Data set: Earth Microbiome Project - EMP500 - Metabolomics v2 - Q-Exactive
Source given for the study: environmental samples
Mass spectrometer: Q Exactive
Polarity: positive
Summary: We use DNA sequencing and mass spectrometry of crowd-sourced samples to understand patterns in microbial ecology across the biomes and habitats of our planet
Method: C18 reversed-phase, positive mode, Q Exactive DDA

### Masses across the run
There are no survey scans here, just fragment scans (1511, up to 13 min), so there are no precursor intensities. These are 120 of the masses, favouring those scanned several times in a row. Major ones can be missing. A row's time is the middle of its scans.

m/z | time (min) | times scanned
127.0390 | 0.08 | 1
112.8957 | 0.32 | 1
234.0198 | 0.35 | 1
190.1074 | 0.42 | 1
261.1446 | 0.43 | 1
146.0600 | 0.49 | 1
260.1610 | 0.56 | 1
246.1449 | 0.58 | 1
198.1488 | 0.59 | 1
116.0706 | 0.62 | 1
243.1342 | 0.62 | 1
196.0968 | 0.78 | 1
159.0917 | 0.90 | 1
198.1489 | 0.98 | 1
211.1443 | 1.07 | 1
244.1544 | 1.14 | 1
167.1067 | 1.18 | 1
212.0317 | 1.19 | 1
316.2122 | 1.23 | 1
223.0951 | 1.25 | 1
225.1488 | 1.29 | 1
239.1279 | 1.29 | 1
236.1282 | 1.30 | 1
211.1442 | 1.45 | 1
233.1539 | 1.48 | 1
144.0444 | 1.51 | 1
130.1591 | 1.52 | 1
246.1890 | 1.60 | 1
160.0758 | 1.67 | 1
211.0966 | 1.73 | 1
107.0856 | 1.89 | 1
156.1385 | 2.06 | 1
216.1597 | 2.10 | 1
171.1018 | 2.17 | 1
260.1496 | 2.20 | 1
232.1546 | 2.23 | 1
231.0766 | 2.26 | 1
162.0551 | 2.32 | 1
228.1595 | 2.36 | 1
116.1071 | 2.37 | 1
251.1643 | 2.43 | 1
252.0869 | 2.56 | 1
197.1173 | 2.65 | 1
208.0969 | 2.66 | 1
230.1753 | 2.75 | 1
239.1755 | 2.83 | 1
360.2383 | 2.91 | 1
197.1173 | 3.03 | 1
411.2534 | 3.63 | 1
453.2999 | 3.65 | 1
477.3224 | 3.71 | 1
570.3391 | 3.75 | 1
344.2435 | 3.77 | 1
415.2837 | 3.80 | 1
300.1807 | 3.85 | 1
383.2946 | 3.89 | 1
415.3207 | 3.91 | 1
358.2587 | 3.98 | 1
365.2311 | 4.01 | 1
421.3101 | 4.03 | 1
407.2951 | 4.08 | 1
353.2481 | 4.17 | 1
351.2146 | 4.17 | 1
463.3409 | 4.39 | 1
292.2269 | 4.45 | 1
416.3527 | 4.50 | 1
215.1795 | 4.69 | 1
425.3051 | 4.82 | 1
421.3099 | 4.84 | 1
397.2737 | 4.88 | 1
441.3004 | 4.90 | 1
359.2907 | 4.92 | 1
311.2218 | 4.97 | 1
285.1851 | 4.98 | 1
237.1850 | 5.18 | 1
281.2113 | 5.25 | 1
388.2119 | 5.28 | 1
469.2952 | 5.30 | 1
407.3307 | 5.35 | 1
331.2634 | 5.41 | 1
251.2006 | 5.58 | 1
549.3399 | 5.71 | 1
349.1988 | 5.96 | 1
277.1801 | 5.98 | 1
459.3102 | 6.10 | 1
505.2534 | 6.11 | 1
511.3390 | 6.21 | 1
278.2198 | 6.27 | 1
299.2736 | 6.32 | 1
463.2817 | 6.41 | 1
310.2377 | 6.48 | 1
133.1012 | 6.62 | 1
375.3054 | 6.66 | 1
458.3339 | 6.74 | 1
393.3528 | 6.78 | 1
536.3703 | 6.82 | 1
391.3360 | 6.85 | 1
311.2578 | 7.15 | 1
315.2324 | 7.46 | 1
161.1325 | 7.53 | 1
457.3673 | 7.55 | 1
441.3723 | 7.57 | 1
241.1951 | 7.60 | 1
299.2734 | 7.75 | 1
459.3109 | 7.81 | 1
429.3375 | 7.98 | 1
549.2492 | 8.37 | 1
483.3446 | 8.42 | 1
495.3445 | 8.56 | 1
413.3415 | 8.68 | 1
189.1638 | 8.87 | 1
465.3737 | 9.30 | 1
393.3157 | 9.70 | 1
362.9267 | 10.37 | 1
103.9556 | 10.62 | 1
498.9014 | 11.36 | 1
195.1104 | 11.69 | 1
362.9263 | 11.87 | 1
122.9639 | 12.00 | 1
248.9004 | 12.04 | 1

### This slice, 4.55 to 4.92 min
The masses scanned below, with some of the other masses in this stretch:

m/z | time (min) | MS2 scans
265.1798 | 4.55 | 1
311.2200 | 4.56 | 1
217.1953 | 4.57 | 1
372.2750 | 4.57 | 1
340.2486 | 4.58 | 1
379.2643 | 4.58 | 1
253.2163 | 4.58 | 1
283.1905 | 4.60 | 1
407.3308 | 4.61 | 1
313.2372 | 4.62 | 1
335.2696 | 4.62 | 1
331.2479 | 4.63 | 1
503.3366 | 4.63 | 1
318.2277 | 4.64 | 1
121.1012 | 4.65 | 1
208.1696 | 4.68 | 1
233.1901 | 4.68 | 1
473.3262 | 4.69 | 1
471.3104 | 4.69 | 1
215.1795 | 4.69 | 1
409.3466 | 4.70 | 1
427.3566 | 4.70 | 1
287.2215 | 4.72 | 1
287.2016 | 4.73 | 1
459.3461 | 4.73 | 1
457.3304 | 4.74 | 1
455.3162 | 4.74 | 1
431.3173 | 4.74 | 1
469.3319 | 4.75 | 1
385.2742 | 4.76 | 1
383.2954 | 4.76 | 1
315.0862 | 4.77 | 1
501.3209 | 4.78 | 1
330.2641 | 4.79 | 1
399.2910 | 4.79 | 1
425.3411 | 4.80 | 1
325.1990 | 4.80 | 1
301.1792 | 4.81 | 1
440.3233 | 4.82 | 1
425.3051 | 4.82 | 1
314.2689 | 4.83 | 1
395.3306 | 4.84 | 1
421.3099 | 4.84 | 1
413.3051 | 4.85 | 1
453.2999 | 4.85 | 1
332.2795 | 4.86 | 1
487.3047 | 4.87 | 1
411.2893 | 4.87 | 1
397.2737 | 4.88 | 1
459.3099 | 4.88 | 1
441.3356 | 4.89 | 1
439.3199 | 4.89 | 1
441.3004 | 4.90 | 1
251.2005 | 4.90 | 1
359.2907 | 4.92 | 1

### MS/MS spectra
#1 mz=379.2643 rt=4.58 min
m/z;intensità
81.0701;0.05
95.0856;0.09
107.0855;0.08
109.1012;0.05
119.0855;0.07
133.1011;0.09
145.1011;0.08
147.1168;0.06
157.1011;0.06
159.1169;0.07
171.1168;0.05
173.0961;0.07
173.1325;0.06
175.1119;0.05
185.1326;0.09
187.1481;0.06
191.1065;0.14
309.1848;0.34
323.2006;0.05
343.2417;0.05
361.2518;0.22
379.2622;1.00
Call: Best ion formula, uncertain: C26H35O2+.
Assigned peaks:
- 81.0701 C6H9+
- 95.0856 C7H11+
- 107.0855 C8H11+
- 109.1012 C8H13+
- 119.0855 C9H11+
- 157.1011 C12H13+
- 171.1168 C13H15+
- 173.0961 C12H13O+
- 173.1325 C13H17+
- 175.1119 C12H15O+
- 185.1326 C14H17+
- 187.1481 C14H19+
- 191.1065 C12H15O2+
- 309.1848 C21H25O2+ (C5H10 lost)
- 323.2006 C22H27O2+ (C4H8 lost)
- 343.2417 C26H31+ (2 H2O lost)
- 361.2518 C26H33O+ (H2O lost)
- 379.2622 precursor

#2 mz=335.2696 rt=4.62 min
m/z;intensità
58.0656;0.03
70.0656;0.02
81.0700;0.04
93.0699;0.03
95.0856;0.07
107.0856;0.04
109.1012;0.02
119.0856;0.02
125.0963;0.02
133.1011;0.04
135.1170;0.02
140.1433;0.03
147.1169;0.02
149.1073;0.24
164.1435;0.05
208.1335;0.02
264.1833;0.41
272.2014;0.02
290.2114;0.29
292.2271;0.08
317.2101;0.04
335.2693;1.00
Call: Best ion formula, uncertain: C20H35N2O2+.
Assigned peaks:
- 58.0656 C3H8N+
- 70.0656 C4H8N+
- 81.0700 C6H9+
- 93.0699 C7H9+
- 95.0856 C7H11+
- 107.0856 C8H11+
- 109.1012 C8H13+
- 119.0856 C9H11+
- 125.0963 C8H13O+
- 140.1433 C9H18N+
- 149.1073 C9H13N2+
- 164.1435 C11H18N+
- 208.1335 C12H18NO2+
- 264.1833 C15H24N2O2+•
- 272.2014 C18H26NO+
- 290.2114 C18H28NO2+ (C2H7N lost)
- 292.2271 C18H30NO2+ (C2H5N lost)
- 335.2693 precursor

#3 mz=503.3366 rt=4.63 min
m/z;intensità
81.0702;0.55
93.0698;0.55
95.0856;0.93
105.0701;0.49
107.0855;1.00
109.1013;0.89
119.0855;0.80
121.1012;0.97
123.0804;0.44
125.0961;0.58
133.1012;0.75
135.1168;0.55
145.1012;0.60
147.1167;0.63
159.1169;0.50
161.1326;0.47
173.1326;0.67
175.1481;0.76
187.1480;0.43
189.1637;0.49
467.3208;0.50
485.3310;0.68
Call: The ion is C30H47O6+.
Assigned peaks:
- 81.0702 C6H9+
- 93.0698 C7H9+
- 95.0856 C7H11+
- 105.0701 C8H9+
- 107.0855 C8H11+
- 109.1013 C8H13+
- 119.0855 C9H11+
- 123.0804 C8H11O+
- 125.0961 C8H13O+
- 173.1326 C13H17+
- 175.1481 C13H19+
- 187.1480 C14H19+
- 189.1637 C14H21+

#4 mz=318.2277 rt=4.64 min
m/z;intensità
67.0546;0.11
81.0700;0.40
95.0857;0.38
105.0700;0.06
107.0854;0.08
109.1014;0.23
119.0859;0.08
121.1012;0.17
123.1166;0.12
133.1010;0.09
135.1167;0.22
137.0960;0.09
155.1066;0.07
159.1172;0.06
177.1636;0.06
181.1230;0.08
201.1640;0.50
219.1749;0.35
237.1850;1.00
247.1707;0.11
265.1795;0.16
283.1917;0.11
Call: Likely formula C16H28O5 ([M+NH4]+, ion C16H32NO5+).
Assigned peaks:
- 67.0546 C5H7+
- 81.0700 C6H9+
- 95.0857 C7H11+
- 105.0700 C8H9+
- 107.0854 C8H11+
- 109.1014 C8H13+
- 119.0859 C9H11+
- 137.0960 C9H13O+
- 155.1066 C9H15O2+
- 177.1636 C13H21+
- 201.1640 C15H21+
- 219.1749 C15H23O+
- 237.1850 C15H25O2+
- 265.1795 C16H25O3+ (2 H2O + NH3 lost)

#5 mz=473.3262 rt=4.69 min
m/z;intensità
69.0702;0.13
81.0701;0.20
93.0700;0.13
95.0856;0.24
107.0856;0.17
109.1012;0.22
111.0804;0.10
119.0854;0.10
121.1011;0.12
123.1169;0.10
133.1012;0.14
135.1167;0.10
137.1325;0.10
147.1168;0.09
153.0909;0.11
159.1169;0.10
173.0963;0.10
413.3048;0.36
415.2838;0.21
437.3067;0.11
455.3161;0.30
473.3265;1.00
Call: The ion is C29H45O5+.
Assigned peaks:
- 69.0702 C5H9+
- 81.0701 C6H9+
- 93.0700 C7H9+
- 95.0856 C7H11+
- 107.0856 C8H11+
- 109.1012 C8H13+
- 111.0804 C7H11O+
- 119.0854 C9H11+
- 137.1325 C10H17+
- 153.0909 C9H13O2+
- 173.0963 C12H13O+
- 413.3048 C27H41O3+ (C2H4O2 lost)
- 415.2838 C26H39O4+ (C3H6O lost)
- 455.3161 C29H43O4+ (H2O lost)
- 473.3265 precursor

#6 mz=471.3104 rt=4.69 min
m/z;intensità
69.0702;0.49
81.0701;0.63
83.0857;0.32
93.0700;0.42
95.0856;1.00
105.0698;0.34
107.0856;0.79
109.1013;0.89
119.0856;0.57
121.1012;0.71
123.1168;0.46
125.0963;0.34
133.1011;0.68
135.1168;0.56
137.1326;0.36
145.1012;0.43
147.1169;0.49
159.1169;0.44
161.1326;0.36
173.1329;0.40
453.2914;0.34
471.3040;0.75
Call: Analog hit: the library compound | CC1(C(=O)O)CCC2(C)CCC3(C)C(=C2C1)CC(=O)C1C2(C)CCC(=O)C(C)(C)C2CCC13C | [M+H]+ | delta +1.9793 | +O -CH2. 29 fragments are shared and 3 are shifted. Ion C29H43O5+, neutral C29H42O5. The link is tentative.
Assigned peaks:
- 69.0702 C5H9+
- 81.0701 C6H9+
- 93.0700 C7H9+
- 95.0856 C7H11+
- 105.0698 C8H9+
- 107.0856 C8H11+
- 109.1013 C8H13+
- 119.0856 C9H11+
- 125.0963 C8H13O+
- 173.1329 C13H17+

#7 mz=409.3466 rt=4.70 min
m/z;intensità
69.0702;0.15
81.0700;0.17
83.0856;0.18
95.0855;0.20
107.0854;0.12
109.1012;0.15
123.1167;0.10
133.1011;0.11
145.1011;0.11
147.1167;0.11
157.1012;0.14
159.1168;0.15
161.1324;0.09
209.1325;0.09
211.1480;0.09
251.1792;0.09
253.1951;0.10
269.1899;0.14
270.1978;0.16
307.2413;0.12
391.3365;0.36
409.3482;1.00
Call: The ion is C29H45O+. Class: Steroids and steroid derivatives.
Assigned peaks:
- 69.0702 C5H9+
- 81.0700 C6H9+
- 83.0856 C6H11+
- 95.0855 C7H11+
- 107.0854 C8H11+
- 109.1012 C8H13+
- 157.1012 C12H13+
- 209.1325 C16H17+
- 211.1480 C16H19+
- 251.1792 C19H23+
- 253.1951 C19H25+
- 269.1899 C19H25O+
- 270.1978 C19H26O+•
- 307.2413 C23H31+
- 391.3365 C29H43+ (H2O lost)
- 409.3482 precursor

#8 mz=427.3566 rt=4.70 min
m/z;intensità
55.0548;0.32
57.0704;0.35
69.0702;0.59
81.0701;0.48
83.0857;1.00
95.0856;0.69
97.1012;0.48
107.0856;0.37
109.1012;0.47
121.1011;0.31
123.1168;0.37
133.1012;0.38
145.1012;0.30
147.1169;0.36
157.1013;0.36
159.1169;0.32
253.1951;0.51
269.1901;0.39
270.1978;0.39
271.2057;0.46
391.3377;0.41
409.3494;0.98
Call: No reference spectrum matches. Formula: undetermined. Fragments with one fitting formula: 157.1013 C12H13+, 109.1012 C8H13+, 107.0856 C8H11+, 97.1012 C7H13+, 95.0856 C7H11+, 83.0857 C6H11+, 81.0701 C6H9+, 69.0702 C5H9+, 57.0704 C4H9+.

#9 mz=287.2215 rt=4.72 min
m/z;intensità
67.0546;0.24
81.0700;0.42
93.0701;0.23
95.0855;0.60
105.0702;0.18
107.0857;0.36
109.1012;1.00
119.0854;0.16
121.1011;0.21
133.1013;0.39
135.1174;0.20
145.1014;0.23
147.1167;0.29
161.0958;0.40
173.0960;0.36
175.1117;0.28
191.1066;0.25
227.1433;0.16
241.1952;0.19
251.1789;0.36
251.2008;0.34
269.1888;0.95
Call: Best ion formula, uncertain: C16H31O4+.
Assigned peaks:
- 67.0546 C5H7+
- 81.0700 C6H9+
- 93.0701 C7H9+
- 95.0855 C7H11+
- 105.0702 C8H9+
- 107.0857 C8H11+
- 109.1012 C8H13+
- 119.0854 C9H11+
- 251.2008 C16H27O2+ (2 H2O lost)

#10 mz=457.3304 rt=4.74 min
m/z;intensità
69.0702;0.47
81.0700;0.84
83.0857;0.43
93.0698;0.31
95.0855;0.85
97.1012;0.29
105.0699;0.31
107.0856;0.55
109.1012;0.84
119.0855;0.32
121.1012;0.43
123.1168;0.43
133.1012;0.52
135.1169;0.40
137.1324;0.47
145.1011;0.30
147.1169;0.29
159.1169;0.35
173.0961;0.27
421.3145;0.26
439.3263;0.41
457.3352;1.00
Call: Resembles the [M+H]+ spectrum of Ergosterol peroxide (CC(C)C(C)C=CC(C)C1CCC2C1(C)CCC1C23C=CC2(CC(O)CCC12C)OO3, m/z 429.3363); the precursor differs by +CO. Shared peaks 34, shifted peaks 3. That gives C29H44O4 ([M+H]+). The link is tentative.
Assigned peaks:
- 69.0702 C5H9+
- 81.0700 C6H9+
- 83.0857 C6H11+
- 93.0698 C7H9+
- 95.0855 C7H11+
- 97.1012 C7H13+
- 105.0699 C8H9+
- 107.0856 C8H11+
- 109.1012 C8H13+
- 119.0855 C9H11+
- 137.1324 C10H17+
- 173.0961 C12H13O+
- 457.3352 precursor

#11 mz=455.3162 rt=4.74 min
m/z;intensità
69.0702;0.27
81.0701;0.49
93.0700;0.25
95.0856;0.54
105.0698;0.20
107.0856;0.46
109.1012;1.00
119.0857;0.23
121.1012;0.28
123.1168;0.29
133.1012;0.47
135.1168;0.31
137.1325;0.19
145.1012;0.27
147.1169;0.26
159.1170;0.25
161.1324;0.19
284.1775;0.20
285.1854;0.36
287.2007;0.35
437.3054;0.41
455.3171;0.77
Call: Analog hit: enoxolone | CC1(C(=O)O)CCC2(C)CCC3(C)C(=CC(=O)C4C5(C)CCC(O)C(C)(C)C5CCC43C)C2C1 | [M+H-H2O]+ | delta +1.9793 | +O -CH2. 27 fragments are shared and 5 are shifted. That gives C29H43O4+. The formula is firmer than the structure.
Assigned peaks:
- 69.0702 C5H9+
- 81.0701 C6H9+
- 93.0700 C7H9+
- 95.0856 C7H11+
- 105.0698 C8H9+
- 107.0856 C8H11+
- 109.1012 C8H13+
- 119.0857 C9H11+
- 287.2007 C19H27O2+
- 437.3054 C29H41O3+ (H2O lost)
- 455.3171 precursor

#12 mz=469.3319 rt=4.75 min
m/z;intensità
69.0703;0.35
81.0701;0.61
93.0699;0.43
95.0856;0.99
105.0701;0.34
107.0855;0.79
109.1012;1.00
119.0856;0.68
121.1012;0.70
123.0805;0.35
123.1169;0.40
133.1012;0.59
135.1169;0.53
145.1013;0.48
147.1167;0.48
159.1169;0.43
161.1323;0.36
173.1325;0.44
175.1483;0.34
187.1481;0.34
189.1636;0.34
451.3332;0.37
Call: Likely formula C30H44O4 ([M+H]+, ion C30H45O4+). Class: Prenol lipids.
Structure candidates for C30H44O4 [M+H]+, most likely first:
- CC1(C(=O)O)CCC2(C)CCC3(C)C(=C2C1)CC(=O)C1C2(C)CCC(=O)C(C)(C)C2CCC13C, p=0.07
- CC1(C)CCC23CCC4(C)C(CCC5C6(C)CC(=O)C(=O)C(C)(C)C6CCC54C)C2C1OC3=O, p=0.03
- other, p=0.90
Assigned peaks:
- 69.0703 C5H9+
- 81.0701 C6H9+
- 93.0699 C7H9+
- 95.0856 C7H11+
- 105.0701 C8H9+
- 107.0855 C8H11+
- 109.1012 C8H13+
- 119.0856 C9H11+
- 123.0805 C8H11O+
- 173.1325 C13H17+
- 175.1483 C13H19+
- 187.1481 C14H19+
- 189.1636 C14H21+

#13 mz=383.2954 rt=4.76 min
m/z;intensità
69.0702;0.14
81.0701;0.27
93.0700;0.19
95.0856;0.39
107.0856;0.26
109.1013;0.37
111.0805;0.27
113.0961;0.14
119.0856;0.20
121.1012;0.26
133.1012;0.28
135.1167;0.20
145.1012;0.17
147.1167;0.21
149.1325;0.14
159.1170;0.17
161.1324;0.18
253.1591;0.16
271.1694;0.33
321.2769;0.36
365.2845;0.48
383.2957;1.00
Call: The ion is C26H39O2+. A better scan would help confirm this.
Structure candidates, most likely first:
- CC(=O)CCCC(C)C1CCC2C3=CC=C4CC(O)CC(O)C4(C)C3CCC21C as [M+H-H2O]+, p=0.09
- CC(C=CC(C)C1CC(O)C2=C3CC(O)C4CC(O)CCC4(C)C3CCC21C)CO as [M+H-2H2O]+, p=0.03
- other, p=0.88
Assigned peaks:
- 69.0702 C5H9+
- 81.0701 C6H9+
- 93.0700 C7H9+
- 95.0856 C7H11+
- 107.0856 C8H11+
- 109.1013 C8H13+
- 111.0805 C7H11O+
- 113.0961 C7H13O+
- 119.0856 C9H11+
- 253.1591 C18H21O+
- 271.1694 C18H23O2+
- 365.2845 C26H37O+ (H2O lost)
- 383.2957 precursor

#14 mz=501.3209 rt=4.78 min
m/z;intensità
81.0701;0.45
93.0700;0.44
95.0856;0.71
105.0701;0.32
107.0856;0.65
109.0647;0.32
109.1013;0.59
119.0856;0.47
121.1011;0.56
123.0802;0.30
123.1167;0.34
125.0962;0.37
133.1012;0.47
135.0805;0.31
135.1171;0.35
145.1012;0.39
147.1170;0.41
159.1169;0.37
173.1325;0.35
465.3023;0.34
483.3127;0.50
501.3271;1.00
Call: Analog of Alisol C monoacetate (CC(=O)OC(CC(C)C1=C2CC(O)C3C4(C)CCC(=O)C(C)(C)C4CCC3(C)C2(C)CC1=O)C1OC1(C)C); mass difference -28.0313, -C2H4. (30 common, 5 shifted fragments) Ion C30H45O6+, neutral C30H44O6. The scaffold is a hypothesis.
Assigned peaks:
- 81.0701 C6H9+
- 93.0700 C7H9+
- 95.0856 C7H11+
- 105.0701 C8H9+
- 107.0856 C8H11+
- 109.0647 C7H9O+
- 109.1013 C8H13+
- 119.0856 C9H11+
- 123.0802 C8H11O+
- 135.0805 C9H11O+
- 173.1325 C13H17+
- 501.3271 precursor

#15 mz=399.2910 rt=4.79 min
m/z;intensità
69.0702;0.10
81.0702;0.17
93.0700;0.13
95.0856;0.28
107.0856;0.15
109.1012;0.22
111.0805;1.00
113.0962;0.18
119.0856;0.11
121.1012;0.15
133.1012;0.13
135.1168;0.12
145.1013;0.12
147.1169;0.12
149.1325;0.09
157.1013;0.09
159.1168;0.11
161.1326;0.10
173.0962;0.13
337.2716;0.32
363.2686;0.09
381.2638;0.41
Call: The ion is C26H39O3+.
Assigned peaks:
- 69.0702 C5H9+
- 81.0702 C6H9+
- 93.0700 C7H9+
- 95.0856 C7H11+
- 107.0856 C8H11+
- 109.1012 C8H13+
- 111.0805 C7H11O+
- 113.0962 C7H13O+
- 119.0856 C9H11+
- 157.1013 C12H13+
- 173.0962 C12H13O+
- 363.2686 C26H35O+ (2 H2O lost)

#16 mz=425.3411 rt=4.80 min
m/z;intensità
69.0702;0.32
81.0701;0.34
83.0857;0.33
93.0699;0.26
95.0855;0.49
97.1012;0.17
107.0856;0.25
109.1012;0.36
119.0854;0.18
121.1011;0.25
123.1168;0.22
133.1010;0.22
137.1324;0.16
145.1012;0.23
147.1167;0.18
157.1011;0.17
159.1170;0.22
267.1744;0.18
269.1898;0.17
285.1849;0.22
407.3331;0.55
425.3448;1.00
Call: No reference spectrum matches. Formula: undetermined. Fragments with one fitting formula: 157.1011 C12H13+, 137.1324 C10H17+, 119.0854 C9H11+, 109.1012 C8H13+, 107.0856 C8H11+, 97.1012 C7H13+, 95.0855 C7H11+, 93.0699 C7H9+, 83.0857 C6H11+, 81.0701 C6H9+, 69.0702 C5H9+.

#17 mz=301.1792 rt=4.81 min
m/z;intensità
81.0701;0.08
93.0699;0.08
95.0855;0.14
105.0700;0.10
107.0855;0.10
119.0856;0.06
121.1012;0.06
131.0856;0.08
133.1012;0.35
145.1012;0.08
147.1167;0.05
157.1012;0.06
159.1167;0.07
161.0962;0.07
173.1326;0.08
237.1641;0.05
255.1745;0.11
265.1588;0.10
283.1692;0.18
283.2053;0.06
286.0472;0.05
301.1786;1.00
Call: The ion is C19H25O3+.
Assigned peaks:
- 81.0701 C6H9+
- 93.0699 C7H9+
- 95.0855 C7H11+
- 105.0700 C8H9+
- 107.0855 C8H11+
- 119.0856 C9H11+
- 157.1012 C12H13+
- 161.0962 C11H13O+
- 173.1326 C13H17+
- 237.1641 C18H21+ (CH2O2 + H2O lost)
- 255.1745 C18H23O+ (CH2O2 lost)
- 265.1588 C19H21O+ (2 H2O lost)
- 283.1692 C19H23O2+ (H2O lost)
- 301.1786 precursor

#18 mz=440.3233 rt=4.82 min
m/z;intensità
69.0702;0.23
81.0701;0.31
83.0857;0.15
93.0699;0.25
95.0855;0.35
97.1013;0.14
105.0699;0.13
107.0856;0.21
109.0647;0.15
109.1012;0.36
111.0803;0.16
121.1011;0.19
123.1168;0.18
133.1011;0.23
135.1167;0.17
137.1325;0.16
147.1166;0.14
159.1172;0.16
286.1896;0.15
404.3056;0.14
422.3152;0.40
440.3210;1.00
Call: Best ion formula, uncertain: C29H43O3+. The selected precursor is its M+1 isotope peak.

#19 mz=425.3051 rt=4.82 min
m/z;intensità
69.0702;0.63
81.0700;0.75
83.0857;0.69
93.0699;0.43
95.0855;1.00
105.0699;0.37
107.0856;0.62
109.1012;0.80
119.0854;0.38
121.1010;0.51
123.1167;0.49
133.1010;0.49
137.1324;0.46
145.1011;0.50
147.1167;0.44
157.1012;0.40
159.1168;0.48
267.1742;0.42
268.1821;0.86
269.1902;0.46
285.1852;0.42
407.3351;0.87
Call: Best ion formula, uncertain: C28H41O3+.
Assigned peaks:
- 69.0702 C5H9+
- 81.0700 C6H9+
- 83.0857 C6H11+
- 93.0699 C7H9+
- 95.0855 C7H11+
- 105.0699 C8H9+
- 107.0856 C8H11+
- 109.1012 C8H13+
- 119.0854 C9H11+
- 137.1324 C10H17+
- 157.1012 C12H13+
- 267.1742 C19H23O+
- 268.1821 C19H24O+•
- 269.1902 C19H25O+
- 285.1852 C19H25O2+

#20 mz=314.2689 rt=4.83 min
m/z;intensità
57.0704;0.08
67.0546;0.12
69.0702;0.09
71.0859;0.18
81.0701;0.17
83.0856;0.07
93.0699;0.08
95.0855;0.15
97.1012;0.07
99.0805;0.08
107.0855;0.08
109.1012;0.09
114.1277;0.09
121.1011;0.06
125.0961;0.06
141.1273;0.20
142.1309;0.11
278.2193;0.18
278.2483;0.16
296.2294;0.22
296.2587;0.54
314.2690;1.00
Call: The ion is C18H36NO3+.
Assigned peaks:
- 57.0704 C4H9+
- 67.0546 C5H7+
- 69.0702 C5H9+
- 71.0859 C5H11+
- 81.0701 C6H9+
- 83.0856 C6H11+
- 93.0699 C7H9+
- 95.0855 C7H11+
- 97.1012 C7H13+
- 99.0805 C6H11O+
- 107.0855 C8H11+
- 109.1012 C8H13+
- 114.1277 C7H16N+
- 125.0961 C8H13O+
- 141.1273 C9H17O+
- 278.2483 C18H32NO+ (2 H2O lost)
- 296.2587 C18H34NO2+ (H2O lost)
- 314.2690 precursor

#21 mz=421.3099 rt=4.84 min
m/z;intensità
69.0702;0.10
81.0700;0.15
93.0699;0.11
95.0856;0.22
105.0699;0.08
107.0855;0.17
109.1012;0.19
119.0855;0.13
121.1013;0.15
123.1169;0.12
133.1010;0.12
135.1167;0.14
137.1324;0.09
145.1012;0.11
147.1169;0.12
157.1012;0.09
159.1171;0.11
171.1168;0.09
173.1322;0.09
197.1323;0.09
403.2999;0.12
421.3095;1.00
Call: The ion is C29H41O2+.
Assigned peaks:
- 69.0702 C5H9+
- 81.0700 C6H9+
- 93.0699 C7H9+
- 95.0856 C7H11+
- 105.0699 C8H9+
- 107.0855 C8H11+
- 109.1012 C8H13+
- 119.0855 C9H11+
- 137.1324 C10H17+
- 157.1012 C12H13+
- 171.1168 C13H15+
- 173.1322 C13H17+
- 197.1323 C15H17+
- 403.2999 C29H39O+ (H2O lost)
- 421.3095 precursor

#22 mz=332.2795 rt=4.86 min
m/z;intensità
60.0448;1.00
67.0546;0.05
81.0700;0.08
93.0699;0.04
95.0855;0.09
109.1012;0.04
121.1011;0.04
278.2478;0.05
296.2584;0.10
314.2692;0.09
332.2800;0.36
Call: Likely formula C18H37NO4 ([M+H]+, ion C18H38NO4+).
Structure candidates for C18H37NO4 [M+H]+, most likely first:
- OCC(O)CCCCCCCCCCC1CCC(O)C(CO)N1, p=0.14
- other, p=0.86
Assigned peaks:
- 60.0448 C2H6NO+
- 67.0546 C5H7+
- 81.0700 C6H9+
- 93.0699 C7H9+
- 95.0855 C7H11+
- 109.1012 C8H13+
- 278.2478 C18H32NO+ (3 H2O lost)
- 296.2584 C18H34NO2+ (2 H2O lost)
- 314.2692 C18H36NO3+ (H2O lost)
- 332.2800 precursor

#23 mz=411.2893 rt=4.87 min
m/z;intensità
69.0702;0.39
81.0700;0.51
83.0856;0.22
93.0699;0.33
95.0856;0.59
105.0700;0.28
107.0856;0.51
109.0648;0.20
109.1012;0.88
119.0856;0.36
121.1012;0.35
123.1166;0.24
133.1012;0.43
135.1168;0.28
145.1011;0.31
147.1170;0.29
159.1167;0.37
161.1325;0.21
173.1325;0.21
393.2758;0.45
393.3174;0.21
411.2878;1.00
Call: Level 3: related to the [M+H-H2O]+ ion of enoxolone, CC1(C(=O)O)CCC2(C)CCC3(C)C(=CC(=O)C4C5(C)CCC(O)C(C)(C)C5CCC43C)C2C1, with -C3H6 (-42.0470 Da). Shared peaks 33, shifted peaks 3. That gives C27H39O3+. Treat the relationship as a lead only.
Assigned peaks:
- 69.0702 C5H9+
- 81.0700 C6H9+
- 83.0856 C6H11+
- 93.0699 C7H9+
- 95.0856 C7H11+
- 105.0700 C8H9+
- 107.0856 C8H11+
- 109.0648 C7H9O+
- 109.1012 C8H13+
- 119.0856 C9H11+
- 173.1325 C13H17+
- 411.2878 precursor

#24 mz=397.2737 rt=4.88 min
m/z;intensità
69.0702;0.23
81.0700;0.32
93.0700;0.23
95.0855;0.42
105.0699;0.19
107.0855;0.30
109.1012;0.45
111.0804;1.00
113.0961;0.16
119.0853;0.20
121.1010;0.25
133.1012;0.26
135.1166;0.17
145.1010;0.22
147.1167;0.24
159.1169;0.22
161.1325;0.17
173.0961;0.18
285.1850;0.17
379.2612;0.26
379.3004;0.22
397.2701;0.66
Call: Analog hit: enoxolone | CC1(C(=O)O)CCC2(C)CCC3(C)C(=CC(=O)C4C5(C)CCC(O)C(C)(C)C5CCC43C)C2C1 | [M+H-H2O]+ | delta -56.0626 | -C4H8. 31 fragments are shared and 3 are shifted. Ion formula C26H37O3+. The link is tentative.
Assigned peaks:
- 69.0702 C5H9+
- 81.0700 C6H9+
- 93.0700 C7H9+
- 95.0855 C7H11+
- 105.0699 C8H9+
- 107.0855 C8H11+
- 109.1012 C8H13+
- 119.0853 C9H11+
- 397.2701 precursor

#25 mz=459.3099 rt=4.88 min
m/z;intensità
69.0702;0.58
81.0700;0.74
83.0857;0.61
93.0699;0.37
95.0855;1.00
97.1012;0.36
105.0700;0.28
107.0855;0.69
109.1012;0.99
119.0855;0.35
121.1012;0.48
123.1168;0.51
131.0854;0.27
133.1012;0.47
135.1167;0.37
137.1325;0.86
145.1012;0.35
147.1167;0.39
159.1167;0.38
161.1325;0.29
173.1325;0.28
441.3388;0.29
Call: Best ion formula, uncertain: C28H43O5+. Another ion of the same compound would help confirm this.
Assigned peaks:
- 69.0702 C5H9+
- 81.0700 C6H9+
- 83.0857 C6H11+
- 93.0699 C7H9+
- 95.0855 C7H11+
- 97.1012 C7H13+
- 105.0700 C8H9+
- 107.0855 C8H11+
- 109.1012 C8H13+
- 119.0855 C9H11+
- 137.1325 C10H17+
- 173.1325 C13H17+

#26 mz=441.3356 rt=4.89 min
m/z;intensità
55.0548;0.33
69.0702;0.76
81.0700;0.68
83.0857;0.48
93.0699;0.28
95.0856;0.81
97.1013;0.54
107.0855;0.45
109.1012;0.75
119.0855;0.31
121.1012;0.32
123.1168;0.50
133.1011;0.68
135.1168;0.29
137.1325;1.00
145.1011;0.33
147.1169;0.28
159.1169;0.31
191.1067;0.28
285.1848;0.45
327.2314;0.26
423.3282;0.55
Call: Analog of Ergosterol peroxide (CC(C)C(C)C=CC(C)C1CCC2C1(C)CCC1C23C=CC2(CC(O)CCC12C)OO3); mass difference +12.0000, +C. (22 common, 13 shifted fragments) That gives C29H44O3 ([M+H]+). Treat the relationship as a lead only.
Assigned peaks:
- 55.0548 C4H7+
- 69.0702 C5H9+
- 81.0700 C6H9+
- 83.0857 C6H11+
- 93.0699 C7H9+
- 95.0856 C7H11+
- 97.1013 C7H13+
- 107.0855 C8H11+
- 109.1012 C8H13+
- 119.0855 C9H11+
- 137.1325 C10H17+
- 191.1067 C12H15O2+

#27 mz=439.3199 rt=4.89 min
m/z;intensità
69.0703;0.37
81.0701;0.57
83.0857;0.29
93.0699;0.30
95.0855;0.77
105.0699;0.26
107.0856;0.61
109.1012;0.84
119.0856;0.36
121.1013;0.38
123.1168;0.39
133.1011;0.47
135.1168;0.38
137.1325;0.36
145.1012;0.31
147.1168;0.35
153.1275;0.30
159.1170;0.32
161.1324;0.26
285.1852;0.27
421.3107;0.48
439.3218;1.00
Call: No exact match. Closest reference: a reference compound, CC(=CCCC(C)C1CCC2(C)C3=CCC4C(C)(C)C(=O)CCC4(C)C3CCC12C)C(=O)O ([M+H]+ 455.3520), shifted by -16.0313 (-CH4). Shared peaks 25, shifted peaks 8. Likely C29H42O3, observed as [M+H]+. The scaffold is a hypothesis.
Assigned peaks:
- 69.0703 C5H9+
- 81.0701 C6H9+
- 83.0857 C6H11+
- 93.0699 C7H9+
- 95.0855 C7H11+
- 105.0699 C8H9+
- 107.0856 C8H11+
- 109.1012 C8H13+
- 119.0856 C9H11+
- 137.1325 C10H17+
- 421.3107 C29H41O2+ (H2O lost)
- 439.3218 precursor

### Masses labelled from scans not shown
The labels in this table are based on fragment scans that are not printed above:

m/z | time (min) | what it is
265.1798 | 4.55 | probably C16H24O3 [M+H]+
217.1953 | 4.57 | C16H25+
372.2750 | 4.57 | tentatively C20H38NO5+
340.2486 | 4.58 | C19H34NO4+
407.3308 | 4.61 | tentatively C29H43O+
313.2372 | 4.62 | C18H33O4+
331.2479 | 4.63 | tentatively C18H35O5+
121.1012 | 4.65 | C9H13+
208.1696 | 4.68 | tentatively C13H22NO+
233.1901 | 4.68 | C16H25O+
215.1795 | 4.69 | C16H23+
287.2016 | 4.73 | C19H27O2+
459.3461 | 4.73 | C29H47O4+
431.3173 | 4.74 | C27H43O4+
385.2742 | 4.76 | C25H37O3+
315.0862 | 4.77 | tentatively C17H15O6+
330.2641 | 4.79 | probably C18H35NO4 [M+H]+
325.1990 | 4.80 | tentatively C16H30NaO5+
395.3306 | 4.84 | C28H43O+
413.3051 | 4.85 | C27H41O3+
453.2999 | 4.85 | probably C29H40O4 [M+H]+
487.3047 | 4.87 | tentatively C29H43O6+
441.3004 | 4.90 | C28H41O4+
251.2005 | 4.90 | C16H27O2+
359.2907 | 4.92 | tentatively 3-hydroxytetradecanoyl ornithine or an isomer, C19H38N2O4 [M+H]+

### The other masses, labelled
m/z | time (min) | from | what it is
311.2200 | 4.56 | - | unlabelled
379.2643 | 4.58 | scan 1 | tentatively C26H35O2+
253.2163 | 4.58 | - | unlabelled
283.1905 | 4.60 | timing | probably [M+H-H2O]+ of the molecule that gives 318.2277 (C16H28O5)
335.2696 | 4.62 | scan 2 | tentatively C20H35N2O2+
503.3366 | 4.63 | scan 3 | C30H47O6+
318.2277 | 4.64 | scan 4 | probably C16H28O5 [M+NH4]+
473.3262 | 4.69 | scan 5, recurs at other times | C29H45O5+ (perhaps background, or a peak's tail)
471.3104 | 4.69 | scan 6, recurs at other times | probably C29H42O5 [M+H]+ (perhaps background, or a peak's tail)
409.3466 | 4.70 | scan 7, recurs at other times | C29H45O+ (perhaps background, or a peak's tail)
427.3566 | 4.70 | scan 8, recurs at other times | unlabelled (perhaps background, or a peak's tail)
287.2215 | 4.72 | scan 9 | tentatively C16H31O4+
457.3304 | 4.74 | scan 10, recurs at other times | probably C29H44O4 [M+H]+ (perhaps background, or a peak's tail)
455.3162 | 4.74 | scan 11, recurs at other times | C29H43O4+ (perhaps background, or a peak's tail)
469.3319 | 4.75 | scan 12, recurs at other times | probably C30H44O4 [M+H]+ (perhaps background, or a peak's tail)
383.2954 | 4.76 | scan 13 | probably C26H39O2+
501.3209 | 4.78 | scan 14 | C30H45O6+
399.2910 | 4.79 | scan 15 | C26H39O3+
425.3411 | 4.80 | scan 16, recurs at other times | unlabelled (perhaps background, or a peak's tail)
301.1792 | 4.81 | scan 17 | C19H25O3+
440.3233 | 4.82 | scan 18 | perhaps an isotope peak of C29H43O3+
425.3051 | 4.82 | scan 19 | tentatively C28H41O3+
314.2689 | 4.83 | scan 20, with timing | probably [M+H-H2O]+ of the molecule that gives 332.2795 (C18H37NO4)
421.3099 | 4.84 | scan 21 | C29H41O2+
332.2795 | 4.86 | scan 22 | probably C18H37NO4 [M+H]+
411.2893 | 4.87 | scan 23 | C27H39O3+
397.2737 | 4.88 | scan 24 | C26H37O3+
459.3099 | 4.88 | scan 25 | tentatively C28H43O5+
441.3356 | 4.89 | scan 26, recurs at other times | probably C29H44O3 [M+H]+ (perhaps background, or a peak's tail)
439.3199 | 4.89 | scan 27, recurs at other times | probably C29H42O3 [M+H]+ (perhaps background, or a peak's tail)

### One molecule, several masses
- At 4.64 min, 2 masses probably come from one molecule, C16H28O5: 318.2277 [M+NH4]+ and 283.1905 [M+H-H2O]+.
- At 4.86 min, 2 masses probably come from one molecule, C18H37NO4: 332.2795 [M+H]+ and 314.2689 [M+H-H2O]+.